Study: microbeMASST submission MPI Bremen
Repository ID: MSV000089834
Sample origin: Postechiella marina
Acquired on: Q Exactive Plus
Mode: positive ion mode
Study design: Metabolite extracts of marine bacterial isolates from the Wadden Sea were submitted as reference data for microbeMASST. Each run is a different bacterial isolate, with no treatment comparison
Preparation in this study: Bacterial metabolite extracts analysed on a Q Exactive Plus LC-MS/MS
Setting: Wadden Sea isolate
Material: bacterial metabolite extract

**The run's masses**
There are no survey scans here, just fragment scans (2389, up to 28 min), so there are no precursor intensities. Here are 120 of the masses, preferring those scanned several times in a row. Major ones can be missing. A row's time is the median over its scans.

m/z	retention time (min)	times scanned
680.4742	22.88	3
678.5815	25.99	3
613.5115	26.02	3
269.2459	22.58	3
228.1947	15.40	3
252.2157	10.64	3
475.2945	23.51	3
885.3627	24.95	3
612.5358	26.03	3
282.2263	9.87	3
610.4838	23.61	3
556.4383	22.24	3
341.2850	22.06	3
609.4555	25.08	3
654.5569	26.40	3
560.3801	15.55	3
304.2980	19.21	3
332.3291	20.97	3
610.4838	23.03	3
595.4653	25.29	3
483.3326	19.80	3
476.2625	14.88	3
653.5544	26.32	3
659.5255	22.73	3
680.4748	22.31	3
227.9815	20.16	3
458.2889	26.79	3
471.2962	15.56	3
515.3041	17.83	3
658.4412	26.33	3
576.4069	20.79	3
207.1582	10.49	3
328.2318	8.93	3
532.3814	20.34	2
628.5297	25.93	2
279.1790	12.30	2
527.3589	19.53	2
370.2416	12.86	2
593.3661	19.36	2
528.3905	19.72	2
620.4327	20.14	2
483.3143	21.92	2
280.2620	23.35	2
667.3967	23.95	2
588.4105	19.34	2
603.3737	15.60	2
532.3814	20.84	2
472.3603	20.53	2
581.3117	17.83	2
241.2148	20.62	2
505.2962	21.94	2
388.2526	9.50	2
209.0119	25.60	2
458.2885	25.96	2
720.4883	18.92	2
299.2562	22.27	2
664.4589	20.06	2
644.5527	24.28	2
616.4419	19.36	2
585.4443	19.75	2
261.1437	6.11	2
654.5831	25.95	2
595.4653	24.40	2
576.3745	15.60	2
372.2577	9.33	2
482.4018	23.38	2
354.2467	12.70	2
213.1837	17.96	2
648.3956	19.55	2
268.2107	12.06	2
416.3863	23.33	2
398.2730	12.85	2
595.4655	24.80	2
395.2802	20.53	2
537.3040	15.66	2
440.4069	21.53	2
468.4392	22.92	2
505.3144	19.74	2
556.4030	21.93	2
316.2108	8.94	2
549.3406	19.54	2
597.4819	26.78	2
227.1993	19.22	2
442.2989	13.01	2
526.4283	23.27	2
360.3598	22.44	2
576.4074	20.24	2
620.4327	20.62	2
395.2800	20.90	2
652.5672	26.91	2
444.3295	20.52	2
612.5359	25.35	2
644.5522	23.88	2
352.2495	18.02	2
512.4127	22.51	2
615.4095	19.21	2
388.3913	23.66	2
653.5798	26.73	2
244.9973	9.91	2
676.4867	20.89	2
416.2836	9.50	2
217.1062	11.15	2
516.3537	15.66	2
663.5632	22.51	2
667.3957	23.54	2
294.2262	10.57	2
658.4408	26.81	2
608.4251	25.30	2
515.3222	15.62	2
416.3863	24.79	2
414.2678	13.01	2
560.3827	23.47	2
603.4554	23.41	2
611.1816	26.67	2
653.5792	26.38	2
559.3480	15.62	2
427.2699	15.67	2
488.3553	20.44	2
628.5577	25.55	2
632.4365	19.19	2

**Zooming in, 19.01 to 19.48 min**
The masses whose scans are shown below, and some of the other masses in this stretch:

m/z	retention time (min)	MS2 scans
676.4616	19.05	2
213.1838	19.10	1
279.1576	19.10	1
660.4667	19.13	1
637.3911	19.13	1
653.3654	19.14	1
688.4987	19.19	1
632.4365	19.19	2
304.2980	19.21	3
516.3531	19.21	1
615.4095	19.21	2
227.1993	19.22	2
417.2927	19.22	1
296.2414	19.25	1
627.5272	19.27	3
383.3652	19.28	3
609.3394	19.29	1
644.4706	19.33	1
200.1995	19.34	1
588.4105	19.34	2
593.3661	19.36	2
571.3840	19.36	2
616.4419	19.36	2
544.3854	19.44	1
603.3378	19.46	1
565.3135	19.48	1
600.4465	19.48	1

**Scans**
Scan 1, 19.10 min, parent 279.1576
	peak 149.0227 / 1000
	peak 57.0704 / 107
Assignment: C16H23O4+; most likely C16H22O4 as [M+H]+. No structure assigned.
Assigned peaks:
57.0704: C4H9+
149.0227: C8H5O3+

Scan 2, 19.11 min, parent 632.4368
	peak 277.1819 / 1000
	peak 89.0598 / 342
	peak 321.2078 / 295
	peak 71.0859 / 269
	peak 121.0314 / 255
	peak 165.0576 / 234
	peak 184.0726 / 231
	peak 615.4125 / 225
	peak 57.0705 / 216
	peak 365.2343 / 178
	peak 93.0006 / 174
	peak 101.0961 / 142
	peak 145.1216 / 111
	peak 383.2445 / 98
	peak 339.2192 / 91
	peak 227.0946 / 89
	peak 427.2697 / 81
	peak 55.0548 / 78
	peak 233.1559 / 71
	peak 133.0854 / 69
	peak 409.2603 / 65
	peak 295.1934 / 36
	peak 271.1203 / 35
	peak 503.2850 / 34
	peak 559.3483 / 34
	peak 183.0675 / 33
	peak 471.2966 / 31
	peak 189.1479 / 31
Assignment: C30H66NO10S+; most likely C30H62O10S as [M+NH4]+. No structure assigned.
Ranked candidates for C30H62O10S [M+NH4]+:
CCCCCCCCCCS(=O)(=O)CCOCCOCCOCCOCCOCCOCCOCCOCCCC (in silico) 0.08
CCCCCCCCCCCCS(=O)(=O)OCCOCCOCCOCCOCCOCCOCCOCCCC (in silico) 0.05
CCCCCCCCS(=O)(=O)CCCCOCCOCCOCCOCCOCCOCCOCCOCCCC (in silico) 0.03
other 0.84
Assigned peaks:
55.0548: C4H7+
57.0705: C4H9+
71.0859: C5H11+
89.0598: C4H9O2+
93.0006: C2H5O2S+
101.0961: C6H13O+
121.0314: C4H9O2S+
133.0854: C6H13O3+
145.1216: C8H17O2+
165.0576: C6H13O3S+
227.0946: C8H19O5S+
233.1559: C12H25O2S+
277.1819: C14H29O3S+
321.2078: C16H33O4S+
339.2192: C16H35O5S+
383.2445: C18H39O6S+
427.2697: C20H43O7S+
615.4125: C30H63O10S+ (NH3 lost)

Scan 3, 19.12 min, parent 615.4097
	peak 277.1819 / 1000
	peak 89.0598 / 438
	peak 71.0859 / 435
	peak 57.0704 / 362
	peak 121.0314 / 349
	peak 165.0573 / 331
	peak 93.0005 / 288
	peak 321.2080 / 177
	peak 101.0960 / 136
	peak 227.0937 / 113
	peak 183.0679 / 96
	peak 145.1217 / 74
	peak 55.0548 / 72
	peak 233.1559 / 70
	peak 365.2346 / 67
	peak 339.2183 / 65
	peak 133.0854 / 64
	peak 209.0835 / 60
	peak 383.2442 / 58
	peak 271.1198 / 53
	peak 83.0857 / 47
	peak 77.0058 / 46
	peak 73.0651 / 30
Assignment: Comes out with scan 2, and together they fit one molecule, C30H62O10S, as [M+NH4]+ there and [M+H]+ here. So this ion is probably C30H63O10S+.
Assigned peaks:
55.0548: C4H7+
57.0704: C4H9+
71.0859: C5H11+
77.0058: C2H5OS+
83.0857: C6H11+
89.0598: C4H9O2+
93.0005: C2H5O2S+
101.0960: C6H13O+
121.0314: C4H9O2S+
133.0854: C6H13O3+
145.1217: C8H17O2+
165.0573: C6H13O3S+
183.0679: C6H15O4S+
209.0835: C8H17O4S+
227.0937: C8H19O5S+
233.1559: C12H25O2S+
271.1198: C10H23O6S+
277.1819: C14H29O3S+
321.2080: C16H33O4S+
339.2183: C16H35O5S+
365.2346: C18H37O5S+
383.2442: C18H39O6S+

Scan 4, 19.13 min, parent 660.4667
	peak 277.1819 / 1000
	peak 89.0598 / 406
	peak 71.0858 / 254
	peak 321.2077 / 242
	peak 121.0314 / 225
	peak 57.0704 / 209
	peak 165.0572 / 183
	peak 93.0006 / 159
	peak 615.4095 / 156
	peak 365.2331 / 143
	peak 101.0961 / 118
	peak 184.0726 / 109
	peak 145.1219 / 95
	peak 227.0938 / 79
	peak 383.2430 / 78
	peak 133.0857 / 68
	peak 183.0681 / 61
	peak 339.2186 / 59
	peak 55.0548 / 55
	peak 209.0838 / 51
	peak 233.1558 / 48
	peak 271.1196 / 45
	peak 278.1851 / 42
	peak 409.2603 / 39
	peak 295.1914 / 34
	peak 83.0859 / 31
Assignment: Ion formula probably C32H70NO10S+.
Ranked candidates for C32H66O10S [M+NH4]+:
CCCCCCCCCCS(=O)(=O)CCOCCOCCOCCOCCOCCOCCOCCOCCCCCC (in silico) 0.07
CCCCCCCCCCCCS(=O)(=O)OCCOCCOCCOCCOCCOCCOCCOCCCCCC (in silico) 0.03
other 0.90
Assigned peaks:
55.0548: C4H7+
57.0704: C4H9+
71.0858: C5H11+
89.0598: C4H9O2+
93.0006: C2H5O2S+
101.0961: C6H13O+
121.0314: C4H9O2S+
133.0857: C6H13O3+
145.1219: C8H17O2+
165.0572: C6H13O3S+
183.0681: C6H15O4S+
209.0838: C8H17O4S+
227.0938: C8H19O5S+
233.1558: C12H25O2S+
271.1196: C10H23O6S+
277.1819: C14H29O3S+
321.2077: C16H33O4S+
339.2186: C16H35O5S+
383.2430: C18H39O6S+
615.4095: C30H63O10S+ (C2H7N lost)

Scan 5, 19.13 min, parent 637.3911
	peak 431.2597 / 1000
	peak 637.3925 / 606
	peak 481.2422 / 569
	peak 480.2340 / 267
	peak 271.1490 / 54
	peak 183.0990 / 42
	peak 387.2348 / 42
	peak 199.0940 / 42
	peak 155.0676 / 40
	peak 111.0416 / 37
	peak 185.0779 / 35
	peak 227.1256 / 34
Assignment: Comes out with scan 2, and the two masses fit one molecule, C30H62O10S, as [M+NH4]+ there and [M+Na]+ here. The ion is then C30H62NaO10S+.
Assigned peaks:
155.0676: C6H12NaO3+
183.0990: C8H16NaO3+
199.0940: C8H16NaO4+
387.2348: C18H36NaO7+
431.2597: C20H40NaO8+
481.2422: C20H42NaO9S+
637.3925: C30H62NaO10S+ precursor

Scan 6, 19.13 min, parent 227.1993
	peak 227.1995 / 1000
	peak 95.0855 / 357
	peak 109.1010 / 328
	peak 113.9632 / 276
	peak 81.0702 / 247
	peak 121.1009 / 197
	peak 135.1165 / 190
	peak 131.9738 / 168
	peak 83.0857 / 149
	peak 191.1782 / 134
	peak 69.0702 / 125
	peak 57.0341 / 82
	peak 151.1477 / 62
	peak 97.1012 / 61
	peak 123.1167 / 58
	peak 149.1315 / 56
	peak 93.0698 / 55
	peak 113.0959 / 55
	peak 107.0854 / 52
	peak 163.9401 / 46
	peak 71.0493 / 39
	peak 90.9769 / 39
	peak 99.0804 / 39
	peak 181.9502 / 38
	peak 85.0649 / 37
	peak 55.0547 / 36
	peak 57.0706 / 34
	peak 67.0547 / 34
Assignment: C14H27O2+; most likely C14H26O2 as [M+H]+. No structure assigned.
Ranked candidates for C14H26O2 [M+H]+:
14-hydroxytetradec-9-en-2-one, CC(=O)CCCCCCC=CCCCCO 0.25
tetradecane-2,13-dione, CC(=O)CCCCCCCCCCC(C)=O 0.03
other 0.72
Assigned peaks:
55.0547: C4H7+
57.0341: C3H5O+
57.0706: C4H9+
67.0547: C5H7+
69.0702: C5H9+
71.0493: C4H7O+
81.0702: C6H9+
83.0857: C6H11+
85.0649: C5H9O+
93.0698: C7H9+
95.0855: C7H11+
97.1012: C7H13+
99.0804: C6H11O+
107.0854: C8H11+
109.1010: C8H13+
113.0959: C7H13O+
121.1009: C9H13+
123.1167: C9H15+
149.1315: C11H17+
151.1477: C11H19+ (C3H8O2 lost)
191.1782: C14H23+ (2 H2O lost)
227.1995: C14H27O2+ precursor

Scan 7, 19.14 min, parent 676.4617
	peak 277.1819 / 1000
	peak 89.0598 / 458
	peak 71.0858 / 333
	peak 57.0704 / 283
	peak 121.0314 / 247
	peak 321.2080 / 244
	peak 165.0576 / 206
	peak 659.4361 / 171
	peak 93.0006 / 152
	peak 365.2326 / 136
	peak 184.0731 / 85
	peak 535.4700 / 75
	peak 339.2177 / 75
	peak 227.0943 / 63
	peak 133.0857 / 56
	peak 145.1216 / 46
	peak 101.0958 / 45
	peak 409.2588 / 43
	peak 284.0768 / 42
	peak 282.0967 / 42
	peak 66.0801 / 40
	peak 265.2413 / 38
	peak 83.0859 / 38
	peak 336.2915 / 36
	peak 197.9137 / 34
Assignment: Ion formula probably C32H70NO11S+.
Ranked candidates for C32H66O11S [M+NH4]+:
CCCCCCCCCCS(=O)(=O)CCOCCOCCOCCOCCOCCOCCOCCOCCOCCCC (in silico) 0.05
CCCCCCCCCCCCS(=O)(=O)OCCOCCOCCOCCOCCOCCOCCOCCOCCCC (in silico) 0.05
other 0.90
Assigned peaks:
57.0704: C4H9+
71.0858: C5H11+
89.0598: C4H9O2+
93.0006: C2H5O2S+
101.0958: C6H13O+
121.0314: C4H9O2S+
133.0857: C6H13O3+
145.1216: C8H17O2+
165.0576: C6H13O3S+
227.0943: C8H19O5S+
277.1819: C14H29O3S+
321.2080: C16H33O4S+
659.4361: C32H67O11S+ (NH3 lost)

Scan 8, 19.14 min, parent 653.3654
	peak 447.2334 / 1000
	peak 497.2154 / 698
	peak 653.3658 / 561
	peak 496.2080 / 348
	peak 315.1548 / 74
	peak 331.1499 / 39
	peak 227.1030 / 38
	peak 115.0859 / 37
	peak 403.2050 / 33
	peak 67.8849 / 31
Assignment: Comes out with scan 2, and the two masses fit one molecule, C30H62O10S, as [M+NH4]+ there and [M+K]+ here. The ion is then C30H62KO10S+.
Assigned peaks:
447.2334: C20H40KO8+
497.2154: C20H42KO9S+
653.3658: C30H62KO10S+ precursor

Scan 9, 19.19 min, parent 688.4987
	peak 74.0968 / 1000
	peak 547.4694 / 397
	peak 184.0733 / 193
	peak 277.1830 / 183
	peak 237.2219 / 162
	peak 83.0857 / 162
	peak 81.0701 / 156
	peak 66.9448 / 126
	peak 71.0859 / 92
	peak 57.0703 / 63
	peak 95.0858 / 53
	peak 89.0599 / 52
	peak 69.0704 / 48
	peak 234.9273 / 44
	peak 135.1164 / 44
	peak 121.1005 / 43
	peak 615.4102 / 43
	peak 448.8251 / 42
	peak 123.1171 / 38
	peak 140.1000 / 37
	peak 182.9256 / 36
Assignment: Small ions: 95.0858 C7H11+, 89.0599 C4H9O2+, 83.0857 C6H11+, 81.0701 C6H9+, 74.0968 C4H12N+, 71.0859 C5H11+, 57.0703 C4H9+. Tentative formulas, best first: C37H70NO10+ 0.13.

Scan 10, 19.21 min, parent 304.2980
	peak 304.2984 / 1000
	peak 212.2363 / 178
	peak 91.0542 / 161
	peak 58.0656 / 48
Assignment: Likely Benzododecinium, CCCCCCCCCCCC[N+](C)(C)Cc1ccccc1 or a close isomer (C21H38N, [M]+). Likely class: Benzene and substituted derivatives.
Assigned peaks:
58.0656: C3H8N+
91.0542: C7H7+
212.2363: C14H30N+ (C7H8 lost)
304.2984: C21H38N+ precursor

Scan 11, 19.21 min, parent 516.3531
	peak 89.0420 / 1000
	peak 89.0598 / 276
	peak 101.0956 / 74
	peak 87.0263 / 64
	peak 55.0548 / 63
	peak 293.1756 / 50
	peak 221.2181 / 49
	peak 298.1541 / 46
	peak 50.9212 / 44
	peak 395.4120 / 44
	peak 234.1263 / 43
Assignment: C24H54NO8S+; most likely C24H50O8S as [M+NH4]+. No structure assigned.
Ranked candidates for C24H50O8S [M+NH4]+:
CCCCOCCOCCOCCOCCSCCOCCOCCOCCOCCCC (in silico) 0.17
other 0.83
Assigned peaks:
55.0548: C4H7+
87.0263: C4H7S+
89.0420: C4H9S+
89.0598: C4H9O2+
101.0956: C6H13O+

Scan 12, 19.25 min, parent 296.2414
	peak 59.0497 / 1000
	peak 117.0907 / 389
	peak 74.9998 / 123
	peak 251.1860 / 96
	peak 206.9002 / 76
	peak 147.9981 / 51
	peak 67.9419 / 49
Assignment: Ion formula probably C14H34NO5+.
Ranked candidates for C14H30O5 [M+NH4]+:
CCOCC(C)OCC(C)OCC(C)OCC(C)O 0.27
2-[2-[2-(2-ethoxypropoxy)propoxy]propoxy]propan-1-ol, CCOC(C)COC(C)COC(C)COC(C)CO 0.08
CCOCCCOCCCOCCCOCCCO (in silico) 0.03
other 0.62
Assigned peaks:
59.0497: C3H7O+
117.0907: C6H13O2+
251.1860: C12H27O5+ (C2H7N lost)

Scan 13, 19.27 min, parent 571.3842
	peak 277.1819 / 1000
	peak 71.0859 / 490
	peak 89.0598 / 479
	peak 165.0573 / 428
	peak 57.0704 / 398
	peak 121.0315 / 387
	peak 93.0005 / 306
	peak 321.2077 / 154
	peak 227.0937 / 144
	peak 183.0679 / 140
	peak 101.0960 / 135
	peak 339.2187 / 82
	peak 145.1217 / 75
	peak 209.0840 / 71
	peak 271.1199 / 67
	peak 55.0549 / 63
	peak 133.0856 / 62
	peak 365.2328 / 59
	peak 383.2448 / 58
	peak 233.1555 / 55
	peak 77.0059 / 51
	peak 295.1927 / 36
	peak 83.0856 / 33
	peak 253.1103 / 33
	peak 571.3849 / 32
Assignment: Ion formula probably C28H59O9S+. This ion alone may not settle the call.
Assigned peaks:
55.0549: C4H7+
57.0704: C4H9+
71.0859: C5H11+
77.0059: C2H5OS+
89.0598: C4H9O2+
93.0005: C2H5O2S+
101.0960: C6H13O+
121.0315: C4H9O2S+
133.0856: C6H13O3+
145.1217: C8H17O2+
165.0573: C6H13O3S+
183.0679: C6H15O4S+
209.0840: C8H17O4S+
227.0937: C8H19O5S+
233.1555: C12H25O2S+
271.1199: C10H23O6S+
277.1819: C14H29O3S+
321.2077: C16H33O4S+
339.2187: C16H35O5S+
365.2328: C18H37O5S+
383.2448: C18H39O6S+
571.3849: C28H59O9S+ precursor

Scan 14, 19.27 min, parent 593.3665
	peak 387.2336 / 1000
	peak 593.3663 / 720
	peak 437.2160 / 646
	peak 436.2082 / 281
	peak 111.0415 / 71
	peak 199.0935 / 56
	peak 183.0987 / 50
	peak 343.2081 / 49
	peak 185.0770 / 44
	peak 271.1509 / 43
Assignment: Ion formula probably C28H58NaO9S+. This ion alone may not settle the call.
Assigned peaks:
111.0415: C4H8NaO2+
183.0987: C8H16NaO3+
185.0770: C7H14NaO4+
199.0935: C8H16NaO4+
343.2081: C16H32NaO6+
387.2336: C18H36NaO7+
437.2160: C18H38NaO8S+
593.3663: C28H58NaO9S+ precursor

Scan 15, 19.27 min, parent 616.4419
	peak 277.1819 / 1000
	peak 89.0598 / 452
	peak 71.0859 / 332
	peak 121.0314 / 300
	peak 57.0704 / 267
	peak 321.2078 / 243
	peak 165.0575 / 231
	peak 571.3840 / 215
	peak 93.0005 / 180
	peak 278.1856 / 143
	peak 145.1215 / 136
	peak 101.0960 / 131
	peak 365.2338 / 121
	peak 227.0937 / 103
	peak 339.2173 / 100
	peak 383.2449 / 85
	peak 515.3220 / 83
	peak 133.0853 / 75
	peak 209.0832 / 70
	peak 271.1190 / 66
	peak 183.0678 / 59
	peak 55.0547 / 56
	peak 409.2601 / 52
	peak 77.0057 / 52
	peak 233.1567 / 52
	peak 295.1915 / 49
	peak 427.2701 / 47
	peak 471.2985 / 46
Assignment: Mass differences fit C2H7N to 571.3840. Small ions: 101.0960 C6H13O+, 89.0598 C4H9O2+, 71.0859 C5H11+, 57.0704 C4H9+, 55.0547 C4H7+. Commonly read as 89.0598 (polyethylene glycol unit), though other structures fit.

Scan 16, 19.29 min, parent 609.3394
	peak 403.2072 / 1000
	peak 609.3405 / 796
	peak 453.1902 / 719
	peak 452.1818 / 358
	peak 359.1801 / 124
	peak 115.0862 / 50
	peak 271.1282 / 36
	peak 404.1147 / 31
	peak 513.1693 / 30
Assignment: Ion formula probably C28H58KO9S+. This ion alone may not settle the call.
Assigned peaks:
359.1801: C16H32KO6+
403.2072: C18H36KO7+
453.1902: C18H38KO8S+
609.3405: C28H58KO9S+ precursor

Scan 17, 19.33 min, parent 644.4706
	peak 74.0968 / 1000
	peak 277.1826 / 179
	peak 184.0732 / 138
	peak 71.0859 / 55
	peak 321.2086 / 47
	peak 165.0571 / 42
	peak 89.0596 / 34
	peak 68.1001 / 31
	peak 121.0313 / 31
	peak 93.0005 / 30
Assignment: Small ions: 74.0968 C4H12N+, 71.0859 C5H11+.

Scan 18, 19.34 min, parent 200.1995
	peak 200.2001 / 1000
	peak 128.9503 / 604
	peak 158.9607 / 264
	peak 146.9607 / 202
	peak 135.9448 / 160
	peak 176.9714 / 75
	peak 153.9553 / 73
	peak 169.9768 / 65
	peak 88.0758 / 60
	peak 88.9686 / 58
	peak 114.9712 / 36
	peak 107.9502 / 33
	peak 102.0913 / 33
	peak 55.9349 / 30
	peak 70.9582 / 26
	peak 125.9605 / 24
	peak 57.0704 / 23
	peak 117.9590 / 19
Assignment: Ion formula probably C12H26NO+. Much of the strong signal is not assigned to this ion.

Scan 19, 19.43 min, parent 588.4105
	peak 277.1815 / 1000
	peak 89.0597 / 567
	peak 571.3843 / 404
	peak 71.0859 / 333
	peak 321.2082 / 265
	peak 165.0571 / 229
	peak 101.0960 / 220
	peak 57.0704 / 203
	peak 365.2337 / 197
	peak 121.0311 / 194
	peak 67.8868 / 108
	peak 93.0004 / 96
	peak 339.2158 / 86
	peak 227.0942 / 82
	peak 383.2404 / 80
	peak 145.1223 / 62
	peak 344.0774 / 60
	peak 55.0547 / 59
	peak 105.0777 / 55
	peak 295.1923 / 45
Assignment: C28H62NO9S+; most likely C28H58O9S as [M+NH4]+. No structure assigned.
Ranked candidates for C28H58O9S [M+NH4]+:
CCCCCCCCCCS(=O)(=O)CCOCCOCCOCCOCCOCCOCCOCCCC (in silico) 0.09
CCCCCCCCCCCCS(=O)(=O)OCCOCCOCCOCCOCCOCCOCCCC (in silico) 0.06
other 0.85
Assigned peaks:
55.0547: C4H7+
57.0704: C4H9+
71.0859: C5H11+
89.0597: C4H9O2+
93.0004: C2H5O2S+
101.0960: C6H13O+
121.0311: C4H9O2S+
145.1223: C8H17O2+
165.0571: C6H13O3S+
227.0942: C8H19O5S+
277.1815: C14H29O3S+
295.1923: C14H31O4S+
321.2082: C16H33O4S+
571.3843: C28H59O9S+ (NH3 lost)

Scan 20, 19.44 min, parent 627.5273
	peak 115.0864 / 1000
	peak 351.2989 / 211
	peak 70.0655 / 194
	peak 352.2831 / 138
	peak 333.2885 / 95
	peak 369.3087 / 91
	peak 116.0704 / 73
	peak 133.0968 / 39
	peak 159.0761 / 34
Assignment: C36H71N2O6+; most likely C36H70N2O6 as [M+H]+. No structure assigned. Likely class: Carboxylic acids and derivatives.
Assigned peaks:
70.0655: C4H8N+
115.0864: C5H11N2O+
116.0704: C5H10NO2+
333.2885: C21H37N2O+
351.2989: C21H39N2O2+
352.2831: C21H38NO3+
369.3087: C21H41N2O3+

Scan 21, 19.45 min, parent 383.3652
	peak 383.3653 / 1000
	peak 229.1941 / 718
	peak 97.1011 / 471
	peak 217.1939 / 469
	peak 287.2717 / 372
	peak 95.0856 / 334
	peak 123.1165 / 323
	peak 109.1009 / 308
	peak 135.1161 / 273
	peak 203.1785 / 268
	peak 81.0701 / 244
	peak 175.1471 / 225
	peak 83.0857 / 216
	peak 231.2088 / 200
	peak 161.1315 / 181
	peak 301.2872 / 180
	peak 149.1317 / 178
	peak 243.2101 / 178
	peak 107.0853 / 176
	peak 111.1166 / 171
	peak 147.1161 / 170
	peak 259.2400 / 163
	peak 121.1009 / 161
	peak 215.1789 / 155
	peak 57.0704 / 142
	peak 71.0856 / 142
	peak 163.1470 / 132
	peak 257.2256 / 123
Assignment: Ion formula C28H47+; adduct and structure open.
Assigned peaks:
57.0704: C4H9+
71.0856: C5H11+
81.0701: C6H9+
83.0857: C6H11+
95.0856: C7H11+
97.1011: C7H13+
107.0853: C8H11+
109.1009: C8H13+
111.1166: C8H15+
121.1009: C9H13+
123.1165: C9H15+
135.1161: C10H15+
147.1161: C11H15+
149.1317: C11H17+
161.1315: C12H17+
163.1470: C12H19+
175.1471: C13H19+
203.1785: C15H23+
215.1789: C16H23+
217.1939: C16H25+
229.1941: C17H25+
231.2088: C17H27+
243.2101: C18H27+
257.2256: C19H29+
259.2400: C19H31+
287.2717: C21H35+ (C7H12 lost)
301.2872: C22H37+ (C6H10 lost)
383.3653: C28H47+ precursor

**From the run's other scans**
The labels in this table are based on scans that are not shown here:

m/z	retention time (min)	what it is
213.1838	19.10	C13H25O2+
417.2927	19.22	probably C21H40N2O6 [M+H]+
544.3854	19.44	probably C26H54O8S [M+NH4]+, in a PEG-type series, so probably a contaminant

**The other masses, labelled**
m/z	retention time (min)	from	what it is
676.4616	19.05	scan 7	tentatively C32H70NO11S+, in a PEG-type series, so probably a contaminant
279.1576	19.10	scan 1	probably C16H22O4 [M+H]+
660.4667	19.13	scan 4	tentatively C32H70NO10S+, in a PEG-type series, so probably a contaminant
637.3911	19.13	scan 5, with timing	probably [M+Na]+ of the molecule that gives 632.4365 (C30H62O10S), in a PEG-type series, so probably a contaminant
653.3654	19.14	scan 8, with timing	probably [M+K]+ of the molecule that gives 632.4365 (C30H62O10S), in a PEG-type series, so probably a contaminant
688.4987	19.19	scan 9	unknown
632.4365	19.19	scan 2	probably C30H62O10S [M+NH4]+, in a PEG-type series, so probably a contaminant
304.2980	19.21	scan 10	likely Benzododecinium or an isomer, C21H38N [M]+, usually a lab contaminant
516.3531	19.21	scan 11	probably C24H50O8S [M+NH4]+
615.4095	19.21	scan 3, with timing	probably [M+H]+ of the molecule that gives 632.4365 (C30H62O10S), in a PEG-type series, so probably a contaminant
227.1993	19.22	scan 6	probably C14H26O2 [M+H]+
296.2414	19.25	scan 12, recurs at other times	tentatively C14H34NO5+ (perhaps background, or a peak's tail)
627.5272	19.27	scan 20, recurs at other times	probably C36H70N2O6 [M+H]+ (perhaps background, or a peak's tail)
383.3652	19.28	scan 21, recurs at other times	C28H47+ (perhaps background, or a peak's tail)
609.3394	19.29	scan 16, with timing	probably [M+K]+ of the molecule that gives 588.4105 (C28H58O9S), in a PEG-type series, so probably a contaminant
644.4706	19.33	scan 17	unknown
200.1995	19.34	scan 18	tentatively C12H26NO+ (the spectrum may be mixed)
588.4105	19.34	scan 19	probably C28H58O9S [M+NH4]+, in a PEG-type series, so probably a contaminant
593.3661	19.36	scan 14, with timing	probably [M+Na]+ of the molecule that gives 588.4105 (C28H58O9S), in a PEG-type series, so probably a contaminant
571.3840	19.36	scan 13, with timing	probably [M+H]+ of the molecule that gives 588.4105 (C28H58O9S), in a PEG-type series, so probably a contaminant
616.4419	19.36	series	probably a PEG-type polymer or detergent, in a series with steps of C2H4O
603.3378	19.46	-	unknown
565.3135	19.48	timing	probably [M+K]+ of the molecule that gives 544.3854 (C26H54O8S), in a PEG-type series, so probably a contaminant
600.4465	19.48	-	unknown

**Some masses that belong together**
- At 19.19 min, 4 masses probably come from one molecule, C30H62O10S, in a PEG-type series, so probably a contaminant: 632.4365 [M+NH4]+, 615.4095 [M+H]+, 637.3911 [M+Na]+ and 653.3654 [M+K]+.
- At 19.34 min, 4 masses probably come from one molecule, C28H58O9S, in a PEG-type series, so probably a contaminant: 588.4105 [M+NH4]+, 571.3840 [M+H]+, 593.3661 [M+Na]+ and 609.3394 [M+K]+.
- At 19.44 min, 2 masses probably come from one molecule, C26H54O8S, in a PEG-type series, so probably a contaminant: 544.3854 [M+NH4]+ and 565.3135 [M+K]+.